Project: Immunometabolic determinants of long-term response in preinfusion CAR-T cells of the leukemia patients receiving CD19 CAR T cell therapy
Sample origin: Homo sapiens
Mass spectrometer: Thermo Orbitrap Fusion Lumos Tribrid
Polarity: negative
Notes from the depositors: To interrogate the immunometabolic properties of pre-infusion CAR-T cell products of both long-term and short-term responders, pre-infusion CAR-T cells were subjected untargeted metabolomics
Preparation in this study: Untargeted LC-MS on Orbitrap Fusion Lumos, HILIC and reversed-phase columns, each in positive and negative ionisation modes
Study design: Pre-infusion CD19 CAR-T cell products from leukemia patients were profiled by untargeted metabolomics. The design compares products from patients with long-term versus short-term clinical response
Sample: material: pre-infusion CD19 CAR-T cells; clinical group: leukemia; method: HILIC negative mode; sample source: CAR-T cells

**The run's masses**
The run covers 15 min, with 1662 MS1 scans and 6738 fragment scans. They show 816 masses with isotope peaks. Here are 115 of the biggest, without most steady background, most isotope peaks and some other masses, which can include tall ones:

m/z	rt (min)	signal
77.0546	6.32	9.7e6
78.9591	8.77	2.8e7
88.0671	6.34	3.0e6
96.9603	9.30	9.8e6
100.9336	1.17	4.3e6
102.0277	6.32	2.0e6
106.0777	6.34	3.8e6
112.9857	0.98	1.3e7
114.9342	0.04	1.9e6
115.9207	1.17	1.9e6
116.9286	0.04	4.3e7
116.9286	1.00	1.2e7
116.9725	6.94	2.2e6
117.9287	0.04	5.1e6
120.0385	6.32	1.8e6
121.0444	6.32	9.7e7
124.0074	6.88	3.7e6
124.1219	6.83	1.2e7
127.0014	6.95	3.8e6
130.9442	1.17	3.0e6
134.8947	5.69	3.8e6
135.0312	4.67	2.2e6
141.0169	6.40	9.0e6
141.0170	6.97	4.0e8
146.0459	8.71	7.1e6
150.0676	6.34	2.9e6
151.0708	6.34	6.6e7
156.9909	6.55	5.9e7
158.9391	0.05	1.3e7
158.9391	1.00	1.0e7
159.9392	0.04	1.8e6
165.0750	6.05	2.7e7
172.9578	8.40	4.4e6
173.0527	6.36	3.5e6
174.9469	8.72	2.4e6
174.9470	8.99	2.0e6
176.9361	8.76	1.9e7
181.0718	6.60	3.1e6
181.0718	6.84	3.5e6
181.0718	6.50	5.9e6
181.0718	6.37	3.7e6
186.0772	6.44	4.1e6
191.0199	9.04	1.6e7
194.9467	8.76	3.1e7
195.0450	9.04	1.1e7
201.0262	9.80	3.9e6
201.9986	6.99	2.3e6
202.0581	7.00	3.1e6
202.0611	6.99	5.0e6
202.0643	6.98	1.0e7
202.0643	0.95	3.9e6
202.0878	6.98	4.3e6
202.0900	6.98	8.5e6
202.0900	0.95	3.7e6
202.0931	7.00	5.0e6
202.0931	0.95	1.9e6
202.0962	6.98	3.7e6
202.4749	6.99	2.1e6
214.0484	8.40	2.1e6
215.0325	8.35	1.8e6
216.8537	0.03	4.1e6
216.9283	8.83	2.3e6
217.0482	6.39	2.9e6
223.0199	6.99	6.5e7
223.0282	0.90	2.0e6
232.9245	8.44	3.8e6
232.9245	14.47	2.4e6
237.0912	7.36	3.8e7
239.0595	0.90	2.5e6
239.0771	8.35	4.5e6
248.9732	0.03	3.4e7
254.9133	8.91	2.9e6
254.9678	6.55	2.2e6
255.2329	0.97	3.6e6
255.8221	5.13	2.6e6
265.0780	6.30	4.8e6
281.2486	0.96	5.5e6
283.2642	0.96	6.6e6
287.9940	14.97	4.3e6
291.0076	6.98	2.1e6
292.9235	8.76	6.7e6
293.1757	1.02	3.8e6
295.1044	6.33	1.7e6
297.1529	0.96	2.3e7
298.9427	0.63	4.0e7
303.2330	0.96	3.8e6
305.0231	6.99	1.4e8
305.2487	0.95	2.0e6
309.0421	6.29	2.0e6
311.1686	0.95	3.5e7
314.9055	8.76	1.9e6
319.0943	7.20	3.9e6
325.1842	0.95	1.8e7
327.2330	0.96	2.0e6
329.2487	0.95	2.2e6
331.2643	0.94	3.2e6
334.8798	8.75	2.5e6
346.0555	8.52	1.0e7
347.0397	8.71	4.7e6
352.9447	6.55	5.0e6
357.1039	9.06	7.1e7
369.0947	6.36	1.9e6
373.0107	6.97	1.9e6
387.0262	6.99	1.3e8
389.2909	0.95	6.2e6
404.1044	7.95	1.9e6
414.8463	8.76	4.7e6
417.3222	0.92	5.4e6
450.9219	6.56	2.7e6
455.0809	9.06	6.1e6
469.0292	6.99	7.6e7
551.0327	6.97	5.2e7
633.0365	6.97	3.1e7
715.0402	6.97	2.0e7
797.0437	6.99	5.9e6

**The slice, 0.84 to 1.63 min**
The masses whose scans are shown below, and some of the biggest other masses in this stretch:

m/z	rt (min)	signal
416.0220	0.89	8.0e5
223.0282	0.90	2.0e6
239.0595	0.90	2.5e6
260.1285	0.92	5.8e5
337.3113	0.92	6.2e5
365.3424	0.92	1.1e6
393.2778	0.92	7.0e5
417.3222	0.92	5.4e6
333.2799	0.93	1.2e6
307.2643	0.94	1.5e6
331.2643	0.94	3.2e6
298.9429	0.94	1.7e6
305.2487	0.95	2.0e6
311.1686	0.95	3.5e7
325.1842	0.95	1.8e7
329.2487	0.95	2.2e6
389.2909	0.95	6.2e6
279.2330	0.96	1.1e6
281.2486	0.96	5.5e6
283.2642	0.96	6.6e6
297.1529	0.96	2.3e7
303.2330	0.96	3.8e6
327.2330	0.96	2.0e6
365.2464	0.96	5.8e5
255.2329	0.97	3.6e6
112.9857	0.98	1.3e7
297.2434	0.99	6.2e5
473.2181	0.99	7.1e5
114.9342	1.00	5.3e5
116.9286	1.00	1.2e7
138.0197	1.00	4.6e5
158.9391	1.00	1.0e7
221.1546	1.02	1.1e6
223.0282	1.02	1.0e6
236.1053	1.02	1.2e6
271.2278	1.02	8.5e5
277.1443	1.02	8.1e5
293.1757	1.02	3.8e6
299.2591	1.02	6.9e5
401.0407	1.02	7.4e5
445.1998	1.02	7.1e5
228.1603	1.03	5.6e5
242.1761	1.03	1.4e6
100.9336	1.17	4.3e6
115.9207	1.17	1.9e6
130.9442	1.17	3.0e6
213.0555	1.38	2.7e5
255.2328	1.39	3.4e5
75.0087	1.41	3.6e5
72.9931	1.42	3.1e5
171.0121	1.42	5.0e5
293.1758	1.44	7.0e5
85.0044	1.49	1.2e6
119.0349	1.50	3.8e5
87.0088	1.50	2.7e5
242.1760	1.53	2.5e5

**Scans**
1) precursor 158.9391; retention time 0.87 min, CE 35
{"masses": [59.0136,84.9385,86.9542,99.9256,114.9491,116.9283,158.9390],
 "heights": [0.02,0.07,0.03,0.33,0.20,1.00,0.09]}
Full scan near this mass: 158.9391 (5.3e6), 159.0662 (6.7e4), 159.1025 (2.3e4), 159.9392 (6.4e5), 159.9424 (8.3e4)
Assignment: Likely inorganic or metal-containing ion. Confidence 0.80.

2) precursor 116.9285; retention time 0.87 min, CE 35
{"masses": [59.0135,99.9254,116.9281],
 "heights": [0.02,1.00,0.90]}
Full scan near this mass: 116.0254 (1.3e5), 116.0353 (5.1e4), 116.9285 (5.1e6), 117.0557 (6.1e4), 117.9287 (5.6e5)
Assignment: Likely inorganic or metal-containing ion. This scan alone may not settle the call. Confidence 0.78.

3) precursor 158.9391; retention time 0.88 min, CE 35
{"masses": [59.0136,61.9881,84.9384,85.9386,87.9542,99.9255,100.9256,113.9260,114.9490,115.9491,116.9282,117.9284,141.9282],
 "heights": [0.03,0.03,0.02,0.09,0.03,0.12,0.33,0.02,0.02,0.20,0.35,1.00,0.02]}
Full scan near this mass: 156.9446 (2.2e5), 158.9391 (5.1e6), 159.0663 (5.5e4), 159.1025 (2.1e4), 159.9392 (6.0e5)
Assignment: Likely inorganic or metal-containing ion. Confidence 0.80.

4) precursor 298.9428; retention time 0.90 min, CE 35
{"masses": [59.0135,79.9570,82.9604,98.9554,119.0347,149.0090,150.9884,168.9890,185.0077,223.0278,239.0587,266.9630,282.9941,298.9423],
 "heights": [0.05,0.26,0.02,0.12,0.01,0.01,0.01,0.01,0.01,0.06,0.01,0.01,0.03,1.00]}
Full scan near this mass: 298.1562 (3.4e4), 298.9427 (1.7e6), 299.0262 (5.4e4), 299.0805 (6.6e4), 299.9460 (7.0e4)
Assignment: Likely inorganic or metal-containing ion. Confidence 0.80.

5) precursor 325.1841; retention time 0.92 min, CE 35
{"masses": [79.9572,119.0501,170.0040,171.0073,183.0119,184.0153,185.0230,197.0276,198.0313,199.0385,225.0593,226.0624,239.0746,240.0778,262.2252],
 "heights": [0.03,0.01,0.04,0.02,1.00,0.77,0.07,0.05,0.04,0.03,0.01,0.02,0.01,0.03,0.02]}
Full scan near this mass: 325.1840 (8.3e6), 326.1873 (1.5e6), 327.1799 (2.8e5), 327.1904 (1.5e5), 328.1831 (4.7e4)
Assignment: Ion C18H29O3S-, likely [M-H]- of C18H30O3S; structure open. This scan alone may not settle the call. Confidence 0.92.
Peak assignments:
- 197.0276: C9H9O3S-
- 183.0119: C8H7O3S-
Ranked candidates for C18H30O3S [M-H]-:
- 4-dodecan-3-ylbenzenesulfonic acid, CCCCCCCCCC(CC)c1ccc(S(=O)(=O)O)cc1: 0.07
- Dodecylbenzenesulfonic acid, CCCCCCCCCCCCc1ccc(S(=O)(=O)O)cc1: 0.06
- 4-dodecan-2-ylbenzenesulfonic acid, CCCCCCCCCCC(C)c1ccc(S(=O)(=O)O)cc1: 0.05
- not listed: 0.82

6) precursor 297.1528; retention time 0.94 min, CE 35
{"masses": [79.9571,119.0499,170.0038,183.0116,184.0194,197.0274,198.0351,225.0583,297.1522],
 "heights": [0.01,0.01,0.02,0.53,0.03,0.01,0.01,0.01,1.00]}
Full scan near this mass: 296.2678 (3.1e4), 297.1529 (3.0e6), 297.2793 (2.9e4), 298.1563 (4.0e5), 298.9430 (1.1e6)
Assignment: Ion C16H25O3S-, likely [M-H]- of C16H26O3S; structure open. Confidence 1.00.
Peak assignments:
- 297.1522: C16H25O3S- (precursor)
- 183.0116: C8H7O3S-
Ranked candidates for C16H26O3S [M-H]-:
- 4-decan-3-ylbenzenesulfonic acid, CCCCCCCC(CC)c1ccc(S(=O)(=O)O)cc1: 0.09
- 4-decan-2-ylbenzenesulfonic acid, CCCCCCCCC(C)c1ccc(S(=O)(=O)O)cc1: 0.07
- 4-decylbenzenesulfonic acid, CCCCCCCCCCc1ccc(S(=O)(=O)O)cc1: 0.05
- 4-decan-5-ylbenzenesulfonic acid, CCCCCC(CCCC)c1ccc(S(=O)(=O)O)cc1: 0.04
- C10-LAS, CCCCCCC(CCC)c1ccc(S(=O)(=O)O)cc1: 0.04
- not listed: 0.71

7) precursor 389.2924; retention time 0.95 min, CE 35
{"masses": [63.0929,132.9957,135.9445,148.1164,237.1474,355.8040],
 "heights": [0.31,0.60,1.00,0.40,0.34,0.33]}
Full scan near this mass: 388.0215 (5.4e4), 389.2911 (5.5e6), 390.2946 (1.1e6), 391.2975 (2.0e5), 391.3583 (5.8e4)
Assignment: Best ion formula, uncertain: C21H41O6-. This scan alone may not settle the call. Some main peaks are unassigned, so the spectrum may be mixed.

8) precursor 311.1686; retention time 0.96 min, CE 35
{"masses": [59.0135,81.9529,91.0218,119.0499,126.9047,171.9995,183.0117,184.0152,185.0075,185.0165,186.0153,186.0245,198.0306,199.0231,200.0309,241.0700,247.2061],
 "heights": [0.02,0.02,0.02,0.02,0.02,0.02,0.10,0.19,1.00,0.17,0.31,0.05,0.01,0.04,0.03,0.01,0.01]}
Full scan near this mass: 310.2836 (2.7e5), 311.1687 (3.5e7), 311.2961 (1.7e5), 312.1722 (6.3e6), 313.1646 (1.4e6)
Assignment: Composition C17H27O3S-; not identified further. This scan alone may not settle the call. Some main peaks are unassigned, so the spectrum may be mixed.

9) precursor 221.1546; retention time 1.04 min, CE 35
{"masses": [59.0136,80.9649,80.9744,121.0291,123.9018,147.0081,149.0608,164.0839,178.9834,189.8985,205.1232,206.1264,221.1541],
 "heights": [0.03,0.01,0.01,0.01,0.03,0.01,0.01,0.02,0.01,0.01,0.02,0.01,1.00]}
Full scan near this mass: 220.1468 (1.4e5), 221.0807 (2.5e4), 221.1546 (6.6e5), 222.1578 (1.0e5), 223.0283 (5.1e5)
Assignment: Ion C14H21O2-, likely [M-H]- of C14H22O2; structure open. Confidence 0.94.
Peak assignments:
- 221.1541: C14H21O2- (precursor)
- 205.1232: C13H17O2-
- 164.0839: C10H12O2-•
- 149.0608: C9H9O2-
- 121.0291: C7H5O2-
- 59.0136: C2H3O2-
Ranked candidates for C14H22O2 [M-H]-:
- 2,5-Di-tert-butylhydroquinone, CC(C)(C)c1cc(O)c(C(C)(C)C)cc1O: 0.44
- 2,6-Di-tert-butylhydroquinone, CC(C)(C)c1cc(O)cc(C(C)(C)C)c1O: 0.22
- 3,5-ditert-butylbenzene-1,2-diol, CC(C)(C)c1cc(O)c(O)c(C(C)(C)C)c1: 0.03
- not listed: 0.31

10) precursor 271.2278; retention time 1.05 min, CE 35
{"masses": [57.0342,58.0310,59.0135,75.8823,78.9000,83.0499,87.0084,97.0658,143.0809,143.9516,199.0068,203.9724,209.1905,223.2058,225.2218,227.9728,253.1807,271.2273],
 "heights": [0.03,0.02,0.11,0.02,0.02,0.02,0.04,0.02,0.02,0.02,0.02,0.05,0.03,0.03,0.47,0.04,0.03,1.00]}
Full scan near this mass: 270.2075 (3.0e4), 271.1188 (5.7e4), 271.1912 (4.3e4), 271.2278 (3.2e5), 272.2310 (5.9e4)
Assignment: Composition C16H31O3-; not identified further. Confidence 1.00. Likely class: Fatty Acyls.
Peak assignments:
- 271.2273: C16H31O3- (precursor)
- 225.2218: C15H29O-
- 223.2058: C15H27O-
- 209.1905: C14H25O-
- 97.0658: C6H9O-
- 87.0084: C3H3O3-
- 83.0499: C5H7O-
- 59.0135: C2H3O2-
- 57.0342: C3H5O-

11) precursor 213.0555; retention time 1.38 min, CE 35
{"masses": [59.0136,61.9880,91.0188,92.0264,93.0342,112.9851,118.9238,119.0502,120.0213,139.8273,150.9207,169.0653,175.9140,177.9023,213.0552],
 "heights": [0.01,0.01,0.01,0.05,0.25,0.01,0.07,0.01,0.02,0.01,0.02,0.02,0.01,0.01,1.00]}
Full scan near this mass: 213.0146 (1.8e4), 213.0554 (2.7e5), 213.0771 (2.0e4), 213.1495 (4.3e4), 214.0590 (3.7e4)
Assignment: Ion C13H9O3-, likely [M-H]- of C13H10O3; structure open. Confidence 0.91.
Peak assignments:
- 213.0552: C13H9O3- (precursor)
- 169.0653: C12H9O-
- 93.0342: C6H5O-
- 92.0264: C6H4O-•
Ranked candidates for C13H10O3 [M-H]-:
- 4,4'-Dihydroxybenzophenone, O=C(c1ccc(O)cc1)c1ccc(O)cc1: 0.08
- Diphenyl carbonate, O=C(Oc1ccccc1)Oc1ccccc1: 0.05
- not listed: 0.87

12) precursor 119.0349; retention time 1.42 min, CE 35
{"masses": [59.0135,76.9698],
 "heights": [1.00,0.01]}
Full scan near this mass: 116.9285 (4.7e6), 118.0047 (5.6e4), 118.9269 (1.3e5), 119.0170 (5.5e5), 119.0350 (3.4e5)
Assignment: Composition C4H7O4-; not identified further. Confidence 1.00. The spectrum may be mixed.
Peak assignments:
- 59.0135: C2H3O2-

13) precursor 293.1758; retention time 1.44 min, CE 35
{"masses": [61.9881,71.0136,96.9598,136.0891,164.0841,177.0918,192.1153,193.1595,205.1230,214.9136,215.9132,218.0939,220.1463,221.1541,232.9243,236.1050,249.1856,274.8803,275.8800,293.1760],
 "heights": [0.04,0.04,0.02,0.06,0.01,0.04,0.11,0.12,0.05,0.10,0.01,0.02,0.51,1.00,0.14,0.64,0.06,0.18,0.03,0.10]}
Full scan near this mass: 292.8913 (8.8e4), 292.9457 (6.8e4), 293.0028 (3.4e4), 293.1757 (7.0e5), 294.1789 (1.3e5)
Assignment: Ion C17H25O4-, likely [M-H]- of C17H26O4; structure open. Confidence 0.98.
Peak assignments:
- 293.1760: C17H25O4- (precursor)
- 249.1856: C16H25O2-
- 236.1050: C13H16O4-•
- 221.1541: C14H21O2-
- 220.1463: C14H20O2-•
- 205.1230: C13H17O2-
- 193.1595: C13H21O-
- 192.1153: C12H16O2-•
- 71.0136: C3H3O2-
Ranked candidates for C17H26O4 [M-H]-:
- CC(C)(C)C1=CC(O)(CCC(=O)O)C=C(C(C)(C)C)C1=O: 0.30
- 2-(3,5-ditert-butyl-4-hydroxyphenoxy)propanoic acid, CC(Oc1cc(C(C)(C)C)c(O)c(C(C)(C)C)c1)C(=O)O: 0.04
- CCOC(=O)C1=CC(O)(C(C)(C)C)C(=O)C(C(C)(C)C)=C1: 0.03
- not listed: 0.63

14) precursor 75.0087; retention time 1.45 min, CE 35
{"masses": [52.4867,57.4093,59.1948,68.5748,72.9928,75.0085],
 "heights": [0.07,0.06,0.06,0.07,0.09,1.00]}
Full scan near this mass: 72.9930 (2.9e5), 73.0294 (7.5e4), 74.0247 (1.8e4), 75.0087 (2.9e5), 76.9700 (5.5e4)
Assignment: Composition C2H3O3-; not identified further. This scan alone may not settle the call.

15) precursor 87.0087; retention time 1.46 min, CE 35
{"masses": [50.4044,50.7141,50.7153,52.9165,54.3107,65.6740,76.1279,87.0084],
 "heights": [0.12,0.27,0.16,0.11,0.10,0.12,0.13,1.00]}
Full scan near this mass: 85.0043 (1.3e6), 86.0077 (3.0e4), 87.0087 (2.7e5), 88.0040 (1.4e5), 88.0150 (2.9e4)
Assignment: Best ion formula, uncertain: C3H3O3-. This scan alone may not settle the call.

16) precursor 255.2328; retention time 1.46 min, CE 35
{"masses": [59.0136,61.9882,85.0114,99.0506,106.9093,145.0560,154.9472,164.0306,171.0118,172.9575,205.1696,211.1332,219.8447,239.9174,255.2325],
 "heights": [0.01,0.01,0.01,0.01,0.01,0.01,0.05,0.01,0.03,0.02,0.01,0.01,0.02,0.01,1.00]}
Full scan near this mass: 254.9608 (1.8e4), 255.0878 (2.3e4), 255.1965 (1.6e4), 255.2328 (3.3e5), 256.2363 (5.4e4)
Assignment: Best ion formula, uncertain: C16H31O2-.

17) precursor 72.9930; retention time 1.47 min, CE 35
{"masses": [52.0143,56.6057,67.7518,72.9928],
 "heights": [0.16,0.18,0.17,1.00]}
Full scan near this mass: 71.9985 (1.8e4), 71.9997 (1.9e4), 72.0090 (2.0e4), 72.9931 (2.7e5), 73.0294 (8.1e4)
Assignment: Composition C2HO3-; not identified further. This scan alone may not settle the call.

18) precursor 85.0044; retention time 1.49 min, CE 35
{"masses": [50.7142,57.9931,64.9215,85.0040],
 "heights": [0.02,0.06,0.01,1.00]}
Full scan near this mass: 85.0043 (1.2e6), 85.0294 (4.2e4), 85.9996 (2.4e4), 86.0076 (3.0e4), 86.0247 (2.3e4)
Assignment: Ion C2HN2O2-, likely [M-H]- of C2H2N2O2; structure open. This scan alone may not settle the call. Confidence 0.88.
Peak assignments:
- 85.0040: C2HN2O2- (precursor)
- 57.9931: CNO2-

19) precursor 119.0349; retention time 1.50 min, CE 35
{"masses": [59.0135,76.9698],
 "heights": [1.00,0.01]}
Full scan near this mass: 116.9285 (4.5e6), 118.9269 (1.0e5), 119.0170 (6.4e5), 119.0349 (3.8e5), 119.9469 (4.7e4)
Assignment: Composition C4H7O4-; not identified further. Confidence 1.00. The spectrum may be mixed.
Peak assignments:
- 59.0135: C2H3O2-

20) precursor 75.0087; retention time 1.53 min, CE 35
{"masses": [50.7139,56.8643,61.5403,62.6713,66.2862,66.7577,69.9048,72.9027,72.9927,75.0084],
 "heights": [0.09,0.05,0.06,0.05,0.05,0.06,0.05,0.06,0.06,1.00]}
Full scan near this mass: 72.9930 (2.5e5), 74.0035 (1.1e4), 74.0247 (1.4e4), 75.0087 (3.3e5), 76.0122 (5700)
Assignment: Ion C2H3O3-, likely [M-H]- of C2H4O3; structure open.

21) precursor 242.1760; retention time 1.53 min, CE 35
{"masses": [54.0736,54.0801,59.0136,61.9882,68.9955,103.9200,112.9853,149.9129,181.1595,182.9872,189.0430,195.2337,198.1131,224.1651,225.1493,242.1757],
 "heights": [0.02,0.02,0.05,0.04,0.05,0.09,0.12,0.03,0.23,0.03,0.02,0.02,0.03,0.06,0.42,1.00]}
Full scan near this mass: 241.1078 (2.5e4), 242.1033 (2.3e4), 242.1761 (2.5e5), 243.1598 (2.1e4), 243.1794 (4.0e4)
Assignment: Ion C13H24NO3-, likely [M-H]- of C13H25NO3; structure open. Confidence 0.97. Likely class: Fatty Acyls.
Peak assignments:
- 242.1757: C13H24NO3- (precursor)
- 225.1493: C13H21O3-
- 224.1651: C13H22NO2-
- 198.1131: C10H16NO3-
- 181.1595: C12H21O-
- 59.0136: C2H3O2-
Ranked candidates for C13H25NO3 [M-H]-:
- 13-amino-13-oxotridecanoic acid, NC(=O)CCCCCCCCCCCC(=O)O (in silico): 0.19
- not listed: 0.81

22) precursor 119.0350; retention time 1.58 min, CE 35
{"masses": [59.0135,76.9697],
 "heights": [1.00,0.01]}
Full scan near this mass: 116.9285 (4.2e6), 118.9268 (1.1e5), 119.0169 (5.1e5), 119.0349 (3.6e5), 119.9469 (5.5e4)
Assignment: Composition C4H7O4-; not identified further. Confidence 1.00. The spectrum may be mixed.
Peak assignments:
- 59.0135: C2H3O2-

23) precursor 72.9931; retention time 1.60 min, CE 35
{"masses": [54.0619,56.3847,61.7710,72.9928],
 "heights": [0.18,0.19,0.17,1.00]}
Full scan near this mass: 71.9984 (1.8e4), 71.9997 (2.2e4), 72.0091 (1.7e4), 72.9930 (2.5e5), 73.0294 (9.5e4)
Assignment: Composition C2HO3-; not identified further. This scan alone may not settle the call.

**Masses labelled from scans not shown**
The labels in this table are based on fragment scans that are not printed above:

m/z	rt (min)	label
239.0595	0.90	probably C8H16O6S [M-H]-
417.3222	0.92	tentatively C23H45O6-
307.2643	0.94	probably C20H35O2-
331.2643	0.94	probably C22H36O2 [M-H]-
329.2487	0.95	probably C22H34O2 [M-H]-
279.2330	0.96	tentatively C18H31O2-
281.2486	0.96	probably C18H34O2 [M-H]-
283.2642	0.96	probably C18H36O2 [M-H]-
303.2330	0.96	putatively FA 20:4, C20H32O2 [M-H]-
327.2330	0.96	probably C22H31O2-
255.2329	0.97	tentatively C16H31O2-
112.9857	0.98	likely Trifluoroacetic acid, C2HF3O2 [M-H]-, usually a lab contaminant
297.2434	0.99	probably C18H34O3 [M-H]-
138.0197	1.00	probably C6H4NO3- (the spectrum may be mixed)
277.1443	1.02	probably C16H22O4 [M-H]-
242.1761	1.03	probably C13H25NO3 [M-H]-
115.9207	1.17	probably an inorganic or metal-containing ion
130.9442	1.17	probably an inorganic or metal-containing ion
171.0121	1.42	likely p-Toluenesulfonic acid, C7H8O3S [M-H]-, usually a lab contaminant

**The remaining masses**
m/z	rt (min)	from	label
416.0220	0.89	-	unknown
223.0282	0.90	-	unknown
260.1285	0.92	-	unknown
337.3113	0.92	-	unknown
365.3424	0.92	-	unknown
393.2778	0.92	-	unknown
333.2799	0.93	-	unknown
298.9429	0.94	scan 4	probably an inorganic or metal-containing ion
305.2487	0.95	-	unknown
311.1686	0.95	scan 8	probably C17H27O3S- (the spectrum may be mixed)
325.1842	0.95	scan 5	probably C18H30O3S [M-H]-
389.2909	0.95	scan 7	tentatively C21H41O6- (the spectrum may be mixed)
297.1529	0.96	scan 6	probably C16H26O3S [M-H]-
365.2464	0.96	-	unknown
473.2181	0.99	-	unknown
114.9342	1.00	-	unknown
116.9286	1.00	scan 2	probably an inorganic or metal-containing ion
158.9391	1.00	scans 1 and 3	probably an inorganic or metal-containing ion
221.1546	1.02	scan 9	probably C14H22O2 [M-H]-
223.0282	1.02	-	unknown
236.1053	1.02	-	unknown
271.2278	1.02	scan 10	C16H31O3-
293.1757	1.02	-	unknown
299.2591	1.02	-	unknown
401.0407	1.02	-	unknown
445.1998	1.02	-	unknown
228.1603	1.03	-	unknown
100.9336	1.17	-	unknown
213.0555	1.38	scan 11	probably C13H10O3 [M-H]-
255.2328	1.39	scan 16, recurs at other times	tentatively C16H31O2- (perhaps background, or a peak's tail)
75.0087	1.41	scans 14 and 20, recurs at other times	probably C2H4O3 [M-H]- (perhaps background, or a peak's tail)
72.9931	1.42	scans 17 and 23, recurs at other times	probably C2HO3- (perhaps background, or a peak's tail)
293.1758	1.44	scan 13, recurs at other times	probably C17H26O4 [M-H]- (perhaps background, or a peak's tail)
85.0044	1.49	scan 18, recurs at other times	probably C2H2N2O2 [M-H]- (perhaps background, or a peak's tail)
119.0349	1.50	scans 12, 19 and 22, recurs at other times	C4H7O4- (the spectrum may be mixed) (perhaps background, or a peak's tail)
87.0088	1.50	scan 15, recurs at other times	tentatively C3H3O3- (perhaps background, or a peak's tail)
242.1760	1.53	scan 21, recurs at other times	probably C13H25NO3 [M-H]- (perhaps background, or a peak's tail)